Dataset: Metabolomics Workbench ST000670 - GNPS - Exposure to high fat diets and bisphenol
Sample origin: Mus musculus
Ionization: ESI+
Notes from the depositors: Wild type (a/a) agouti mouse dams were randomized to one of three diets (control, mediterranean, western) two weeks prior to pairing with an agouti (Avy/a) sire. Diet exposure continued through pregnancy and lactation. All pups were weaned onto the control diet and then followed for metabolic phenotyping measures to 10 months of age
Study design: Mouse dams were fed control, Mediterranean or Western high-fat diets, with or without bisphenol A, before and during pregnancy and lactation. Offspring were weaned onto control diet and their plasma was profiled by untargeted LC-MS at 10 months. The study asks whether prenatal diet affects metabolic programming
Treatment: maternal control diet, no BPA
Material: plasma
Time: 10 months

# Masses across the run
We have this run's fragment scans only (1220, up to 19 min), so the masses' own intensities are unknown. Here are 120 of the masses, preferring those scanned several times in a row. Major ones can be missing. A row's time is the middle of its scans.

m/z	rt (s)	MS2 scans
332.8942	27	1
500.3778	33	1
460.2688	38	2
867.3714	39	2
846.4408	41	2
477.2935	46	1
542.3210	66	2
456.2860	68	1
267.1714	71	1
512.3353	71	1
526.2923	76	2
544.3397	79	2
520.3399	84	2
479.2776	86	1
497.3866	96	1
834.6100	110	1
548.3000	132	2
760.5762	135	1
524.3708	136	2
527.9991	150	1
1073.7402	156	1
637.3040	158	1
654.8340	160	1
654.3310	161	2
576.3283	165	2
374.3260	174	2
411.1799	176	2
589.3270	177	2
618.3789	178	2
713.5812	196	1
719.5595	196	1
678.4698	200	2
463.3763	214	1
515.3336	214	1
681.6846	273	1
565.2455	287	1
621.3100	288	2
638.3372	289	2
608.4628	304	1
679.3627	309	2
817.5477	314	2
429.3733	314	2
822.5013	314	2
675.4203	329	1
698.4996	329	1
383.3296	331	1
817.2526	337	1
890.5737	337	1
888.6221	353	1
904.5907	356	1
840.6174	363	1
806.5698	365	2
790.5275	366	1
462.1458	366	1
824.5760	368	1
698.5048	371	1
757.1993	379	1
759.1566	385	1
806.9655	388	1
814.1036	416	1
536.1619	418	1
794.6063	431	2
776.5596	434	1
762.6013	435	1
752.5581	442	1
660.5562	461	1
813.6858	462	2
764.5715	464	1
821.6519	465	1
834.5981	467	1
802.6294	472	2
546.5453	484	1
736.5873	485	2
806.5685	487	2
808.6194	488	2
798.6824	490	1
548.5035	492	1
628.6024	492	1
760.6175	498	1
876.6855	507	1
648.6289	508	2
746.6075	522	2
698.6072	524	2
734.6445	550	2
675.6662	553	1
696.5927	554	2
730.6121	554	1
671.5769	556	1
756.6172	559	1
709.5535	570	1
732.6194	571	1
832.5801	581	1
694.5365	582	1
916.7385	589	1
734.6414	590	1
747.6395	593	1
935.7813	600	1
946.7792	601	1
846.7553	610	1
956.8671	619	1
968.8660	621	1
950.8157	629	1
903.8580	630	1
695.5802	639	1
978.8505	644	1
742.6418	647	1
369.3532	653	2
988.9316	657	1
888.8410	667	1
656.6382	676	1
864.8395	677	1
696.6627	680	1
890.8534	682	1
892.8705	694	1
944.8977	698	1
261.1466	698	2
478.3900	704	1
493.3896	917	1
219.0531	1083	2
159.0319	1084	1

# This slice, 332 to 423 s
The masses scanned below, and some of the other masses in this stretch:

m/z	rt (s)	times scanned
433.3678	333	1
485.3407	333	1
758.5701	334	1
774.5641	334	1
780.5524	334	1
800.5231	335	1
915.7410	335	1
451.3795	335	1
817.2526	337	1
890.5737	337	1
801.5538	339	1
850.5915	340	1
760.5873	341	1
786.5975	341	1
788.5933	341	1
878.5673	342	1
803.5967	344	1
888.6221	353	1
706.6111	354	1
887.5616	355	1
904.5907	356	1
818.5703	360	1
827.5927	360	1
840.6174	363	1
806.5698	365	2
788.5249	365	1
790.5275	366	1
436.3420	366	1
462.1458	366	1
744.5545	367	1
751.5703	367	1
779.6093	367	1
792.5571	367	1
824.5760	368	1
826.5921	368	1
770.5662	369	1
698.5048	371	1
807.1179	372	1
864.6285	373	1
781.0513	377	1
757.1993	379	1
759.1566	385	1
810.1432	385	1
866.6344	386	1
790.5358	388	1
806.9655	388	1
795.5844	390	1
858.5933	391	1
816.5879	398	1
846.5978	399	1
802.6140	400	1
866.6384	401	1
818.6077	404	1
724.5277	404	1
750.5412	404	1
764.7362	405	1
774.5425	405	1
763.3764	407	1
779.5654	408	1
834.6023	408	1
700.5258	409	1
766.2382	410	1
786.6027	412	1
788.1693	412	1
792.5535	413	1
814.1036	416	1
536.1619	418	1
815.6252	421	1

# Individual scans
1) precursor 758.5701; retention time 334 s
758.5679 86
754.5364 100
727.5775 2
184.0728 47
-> Ion formula C42H81NO8P+; adduct and structure open.

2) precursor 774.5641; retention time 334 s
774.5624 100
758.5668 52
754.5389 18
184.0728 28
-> Ion formula probably C42H81NO9P+.

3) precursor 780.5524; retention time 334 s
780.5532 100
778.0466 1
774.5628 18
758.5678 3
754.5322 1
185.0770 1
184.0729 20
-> Ion formula C42H80NNaO8P+; adduct and structure open. Another ion of the same compound would help confirm this.

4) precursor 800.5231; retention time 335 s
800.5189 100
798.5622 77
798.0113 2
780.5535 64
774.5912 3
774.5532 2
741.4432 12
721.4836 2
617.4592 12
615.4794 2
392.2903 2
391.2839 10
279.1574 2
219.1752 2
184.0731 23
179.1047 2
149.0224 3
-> Ion formula probably C44H76NNaO8P+. This scan alone may not settle the call.

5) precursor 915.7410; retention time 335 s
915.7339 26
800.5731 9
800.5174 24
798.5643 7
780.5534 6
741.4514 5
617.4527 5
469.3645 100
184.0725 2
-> Ion formula probably C58H100NaO6+. Estimated probability 0.80.
Peak assignments:
  617.4527 C39H62NaO4+
  915.7339 C58H100NaO6+ precursor

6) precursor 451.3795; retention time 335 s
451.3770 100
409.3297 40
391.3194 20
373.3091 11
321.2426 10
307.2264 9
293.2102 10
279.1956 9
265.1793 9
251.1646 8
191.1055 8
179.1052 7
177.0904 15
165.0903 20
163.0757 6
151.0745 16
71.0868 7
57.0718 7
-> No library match. Tentative formulas, best first: C28H51O4+ 0.76. Assuming C28H51O4+: assigned ions: 409.3297 C25H45O4+, 391.3194 C25H43O3+, 373.3091 C25H41O2+, 321.2426 C20H33O3+, 307.2264 C19H31O3+, 293.2102 C18H29O3+, 279.1956 C17H27O3+, 265.1793 C16H25O3+, 251.1646 C15H23O3+, 191.1055 C12H15O2+, 177.0904 C11H13O2+, 165.0903 C10H13O2+, 163.0757 C10H11O2+, 151.0745 C9H11O2+.

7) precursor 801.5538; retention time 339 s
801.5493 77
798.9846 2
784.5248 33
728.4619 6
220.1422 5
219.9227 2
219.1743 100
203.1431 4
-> Tentatively Irganox 3114, CC(C)(C)c1cc(Cn2c(=O)n(Cc3cc(C(C)(C)C)c(O)c(C(C)(C)C)c3)c(=O)n(Cc3cc(C(C)(C)C)c(O)c(C(C)(C)C)c3)c2=O)cc(C(C)(C)C)c1O (C48H69N3O6, [M+NH4]+). Estimated probability 0.66. Likely class: Benzene and substituted derivatives.
Candidates for C48H69N3O6 [M+NH4]+, with the chance of each:
  Irganox 3114, CC(C)(C)c1cc(Cn2c(=O)n(Cc3cc(C(C)(C)C)c(O)c(C(C)(C)C)c3)c(=O)n(Cc3cc(C(C)(C)C)c(O)c(C(C)(C)C)c3)c2=O)cc(C(C)(C)C)c1O, p=66%
  not listed, p=34%
Peak assignments:
  219.1743 C15H23O+
  728.4619 C44H62N3O6+ (C4H11N lost)
  784.5248 C48H70N3O6+ (NH3 lost)
  801.5493 C48H73N4O6+ precursor

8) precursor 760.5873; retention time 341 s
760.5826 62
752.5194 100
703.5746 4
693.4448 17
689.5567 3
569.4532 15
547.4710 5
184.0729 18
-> Ion formula probably C42H83NO8P+. Some main peaks are unassigned, so the spectrum may be mixed.

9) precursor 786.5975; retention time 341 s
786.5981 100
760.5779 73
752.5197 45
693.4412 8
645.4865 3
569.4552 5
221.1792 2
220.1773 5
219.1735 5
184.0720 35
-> Ion formula probably C44H85NO8P+. This scan alone may not settle the call.

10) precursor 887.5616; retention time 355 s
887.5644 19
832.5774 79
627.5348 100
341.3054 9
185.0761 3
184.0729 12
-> Ion C47H84O13P+, likely [M+H]+ of C47H83O13P; structure open. Estimated probability 0.72.
Peak assignments:
  341.3054 C21H41O3+
  627.5348 C41H71O4+
  887.5644 C47H84O13P+ precursor

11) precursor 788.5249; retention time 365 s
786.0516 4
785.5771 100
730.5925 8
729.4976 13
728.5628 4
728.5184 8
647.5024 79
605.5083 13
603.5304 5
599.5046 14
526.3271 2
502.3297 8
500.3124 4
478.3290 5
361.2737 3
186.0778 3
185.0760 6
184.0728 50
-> Ion formula C45H75NO8P+; adduct and structure open. Estimated probability 0.99.
Peak assignments:
  184.0728 C5H15NO4P+
  500.3124 C26H47NO6P+
  502.3297 C26H49NO6P+
  599.5046 C39H67O4+
  647.5024 C43H67O4+

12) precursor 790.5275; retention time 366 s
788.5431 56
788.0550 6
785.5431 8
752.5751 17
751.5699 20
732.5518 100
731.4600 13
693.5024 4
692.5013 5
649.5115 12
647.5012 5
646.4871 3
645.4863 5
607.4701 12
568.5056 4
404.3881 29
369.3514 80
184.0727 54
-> Ion formula probably C45H75NO8P+. What was isolated is the M+2 isotope of that ion. Estimated probability 0.77.

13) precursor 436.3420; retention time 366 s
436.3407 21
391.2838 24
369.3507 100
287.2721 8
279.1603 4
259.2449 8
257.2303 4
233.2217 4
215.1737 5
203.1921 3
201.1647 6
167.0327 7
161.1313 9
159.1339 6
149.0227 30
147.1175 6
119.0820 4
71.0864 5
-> Ion formula C26H46NO4+; adduct and structure open. This scan alone may not settle the call. Some main peaks are unassigned, so the spectrum may be mixed.

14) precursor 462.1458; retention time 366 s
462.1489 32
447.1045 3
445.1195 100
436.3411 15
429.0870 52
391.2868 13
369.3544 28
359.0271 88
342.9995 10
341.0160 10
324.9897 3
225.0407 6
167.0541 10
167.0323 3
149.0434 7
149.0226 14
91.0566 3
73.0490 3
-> Reads as siloxane background ion. Estimated probability 0.95.

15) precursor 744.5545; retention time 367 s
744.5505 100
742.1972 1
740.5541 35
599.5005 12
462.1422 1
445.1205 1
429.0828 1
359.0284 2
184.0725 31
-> Ion formula probably C41H79NO8P+. Estimated probability 0.80. Likely class: Glycerophospholipids.
Peak assignments:
  184.0725 C5H15NO4P+
  599.5005 C39H67O4+
  744.5505 C41H79NO8P+ precursor

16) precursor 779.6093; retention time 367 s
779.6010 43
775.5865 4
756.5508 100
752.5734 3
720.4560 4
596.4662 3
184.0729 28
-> Ion formula probably C45H84N2O6P+.

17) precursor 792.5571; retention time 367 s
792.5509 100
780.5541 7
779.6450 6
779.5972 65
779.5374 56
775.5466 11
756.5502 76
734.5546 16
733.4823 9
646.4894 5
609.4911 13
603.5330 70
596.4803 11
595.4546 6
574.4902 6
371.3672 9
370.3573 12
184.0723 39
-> Ion formula probably C45H79NO8P+. This scan alone may not settle the call.

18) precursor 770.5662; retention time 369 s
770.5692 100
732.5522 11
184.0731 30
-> Ion C43H81NO8P+, likely [M+H]+ of C43H80NO8P; structure open. Estimated probability 0.81.
Peak assignments:
  184.0731 C5H15NO4P+
  732.5522 C40H79NO8P+ (C3H2 lost)
  770.5692 C43H81NO8P+ precursor

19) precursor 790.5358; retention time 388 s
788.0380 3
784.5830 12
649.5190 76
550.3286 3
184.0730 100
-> Ion formula probably C45H77NO8P+. Estimated probability 0.81. Likely class: Glycerophospholipids.
Peak assignments:
  184.0730 C5H15NO4P+
  649.5190 C43H69O4+

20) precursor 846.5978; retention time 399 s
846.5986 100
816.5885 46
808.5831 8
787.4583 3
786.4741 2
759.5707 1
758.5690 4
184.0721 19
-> Ion formula probably C49H85NO8P+.
Peak assignments:
  184.0721 C5H15NO4P+
  808.5831 C46H83NO8P+ (C3H2 lost)
  816.5885 C48H83NO7P+ (CH2O lost)
  846.5986 C49H85NO8P+ precursor

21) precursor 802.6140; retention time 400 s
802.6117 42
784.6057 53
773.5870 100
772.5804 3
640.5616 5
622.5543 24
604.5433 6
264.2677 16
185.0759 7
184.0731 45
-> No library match. No confident formula. Neutral losses: H2O to 784.6057, C6H12O6 to 622.5543.

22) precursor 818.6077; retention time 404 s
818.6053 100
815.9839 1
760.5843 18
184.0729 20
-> Ion C48H85NO7P+, likely [M+H]+ of C48H84NO7P; structure open. This scan alone may not settle the call. Estimated probability 0.77.
Peak assignments:
  184.0729 C5H15NO4P+
  818.6053 C48H85NO7P+ precursor

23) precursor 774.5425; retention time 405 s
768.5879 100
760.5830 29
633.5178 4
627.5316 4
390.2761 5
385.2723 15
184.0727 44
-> Ion formula C45H77NO7P+; adduct and structure open. Some main peaks are unassigned, so the spectrum may be mixed.

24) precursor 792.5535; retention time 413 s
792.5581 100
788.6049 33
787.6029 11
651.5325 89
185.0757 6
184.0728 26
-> Ion formula C45H79NO8P+; adduct and structure open.

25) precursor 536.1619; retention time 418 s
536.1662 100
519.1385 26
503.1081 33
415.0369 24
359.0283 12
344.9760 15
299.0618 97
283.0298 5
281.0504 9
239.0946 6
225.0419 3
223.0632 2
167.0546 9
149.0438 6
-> Reads as siloxane background ion. Estimated probability 0.95.

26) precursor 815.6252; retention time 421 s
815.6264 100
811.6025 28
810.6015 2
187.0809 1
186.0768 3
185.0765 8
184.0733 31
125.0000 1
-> Ion formula probably C45H88N2O8P+.

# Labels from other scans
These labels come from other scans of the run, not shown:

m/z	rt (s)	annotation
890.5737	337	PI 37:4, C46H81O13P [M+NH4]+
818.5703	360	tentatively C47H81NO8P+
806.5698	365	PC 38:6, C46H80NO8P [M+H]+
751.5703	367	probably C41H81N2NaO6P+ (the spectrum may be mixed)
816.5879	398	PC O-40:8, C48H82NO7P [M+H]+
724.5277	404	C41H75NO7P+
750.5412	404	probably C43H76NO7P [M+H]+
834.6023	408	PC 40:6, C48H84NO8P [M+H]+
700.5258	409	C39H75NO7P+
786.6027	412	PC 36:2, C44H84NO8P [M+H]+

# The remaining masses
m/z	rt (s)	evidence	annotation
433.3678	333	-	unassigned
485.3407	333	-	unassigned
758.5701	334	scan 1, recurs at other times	probably C42H81NO8P+ (perhaps background, or a peak's tail)
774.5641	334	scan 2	tentatively C42H81NO9P+
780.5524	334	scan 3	probably C42H80NNaO8P+
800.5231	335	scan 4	tentatively C44H76NNaO8P+
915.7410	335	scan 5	tentatively C58H100NaO6+
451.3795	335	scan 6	unassigned
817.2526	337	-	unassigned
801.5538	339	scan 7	tentatively Irganox 3114, C48H69N3O6 [M+NH4]+, usually a lab contaminant
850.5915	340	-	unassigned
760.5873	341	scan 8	tentatively C42H83NO8P+ (the spectrum may be mixed)
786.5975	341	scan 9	tentatively C44H85NO8P+
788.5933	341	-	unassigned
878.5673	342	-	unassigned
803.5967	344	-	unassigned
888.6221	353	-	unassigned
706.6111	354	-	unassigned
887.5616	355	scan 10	probably C47H83O13P [M+H]+
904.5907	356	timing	probably [M+NH4]+ of the molecule that gives 887.5616 (C47H83O13P)
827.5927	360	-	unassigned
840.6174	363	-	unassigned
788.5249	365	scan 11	C45H75NO8P+
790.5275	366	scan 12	perhaps an isotope peak of C45H75NO8P+
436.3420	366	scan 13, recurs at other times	probably C26H46NO4+ (the spectrum may be mixed) (perhaps background, or a peak's tail)
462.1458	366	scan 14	probably a siloxane background ion
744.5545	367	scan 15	tentatively C41H79NO8P+
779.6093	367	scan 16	tentatively C45H84N2O6P+
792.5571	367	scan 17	tentatively C45H79NO8P+
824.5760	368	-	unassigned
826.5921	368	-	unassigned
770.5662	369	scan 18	probably C43H80NO8P [M+H]+
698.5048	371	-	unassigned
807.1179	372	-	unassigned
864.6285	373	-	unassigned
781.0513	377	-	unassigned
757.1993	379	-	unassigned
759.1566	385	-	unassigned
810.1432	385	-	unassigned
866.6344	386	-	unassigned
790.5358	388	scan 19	tentatively C45H77NO8P+
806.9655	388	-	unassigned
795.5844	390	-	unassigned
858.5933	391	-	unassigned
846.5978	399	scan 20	tentatively C49H85NO8P+
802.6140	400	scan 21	unassigned
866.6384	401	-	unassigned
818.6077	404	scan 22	probably C48H84NO7P [M+H]+
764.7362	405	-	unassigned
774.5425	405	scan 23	probably C45H77NO7P+ (the spectrum may be mixed)
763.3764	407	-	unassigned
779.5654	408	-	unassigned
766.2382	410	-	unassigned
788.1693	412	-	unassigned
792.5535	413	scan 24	probably C45H79NO8P+
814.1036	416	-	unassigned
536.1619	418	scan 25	probably a siloxane background ion
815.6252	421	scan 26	tentatively C45H88N2O8P+

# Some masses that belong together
- At 355 s, 2 masses probably come from one molecule, C47H83O13P: 887.5616 [M+H]+ and 904.5907 [M+NH4]+.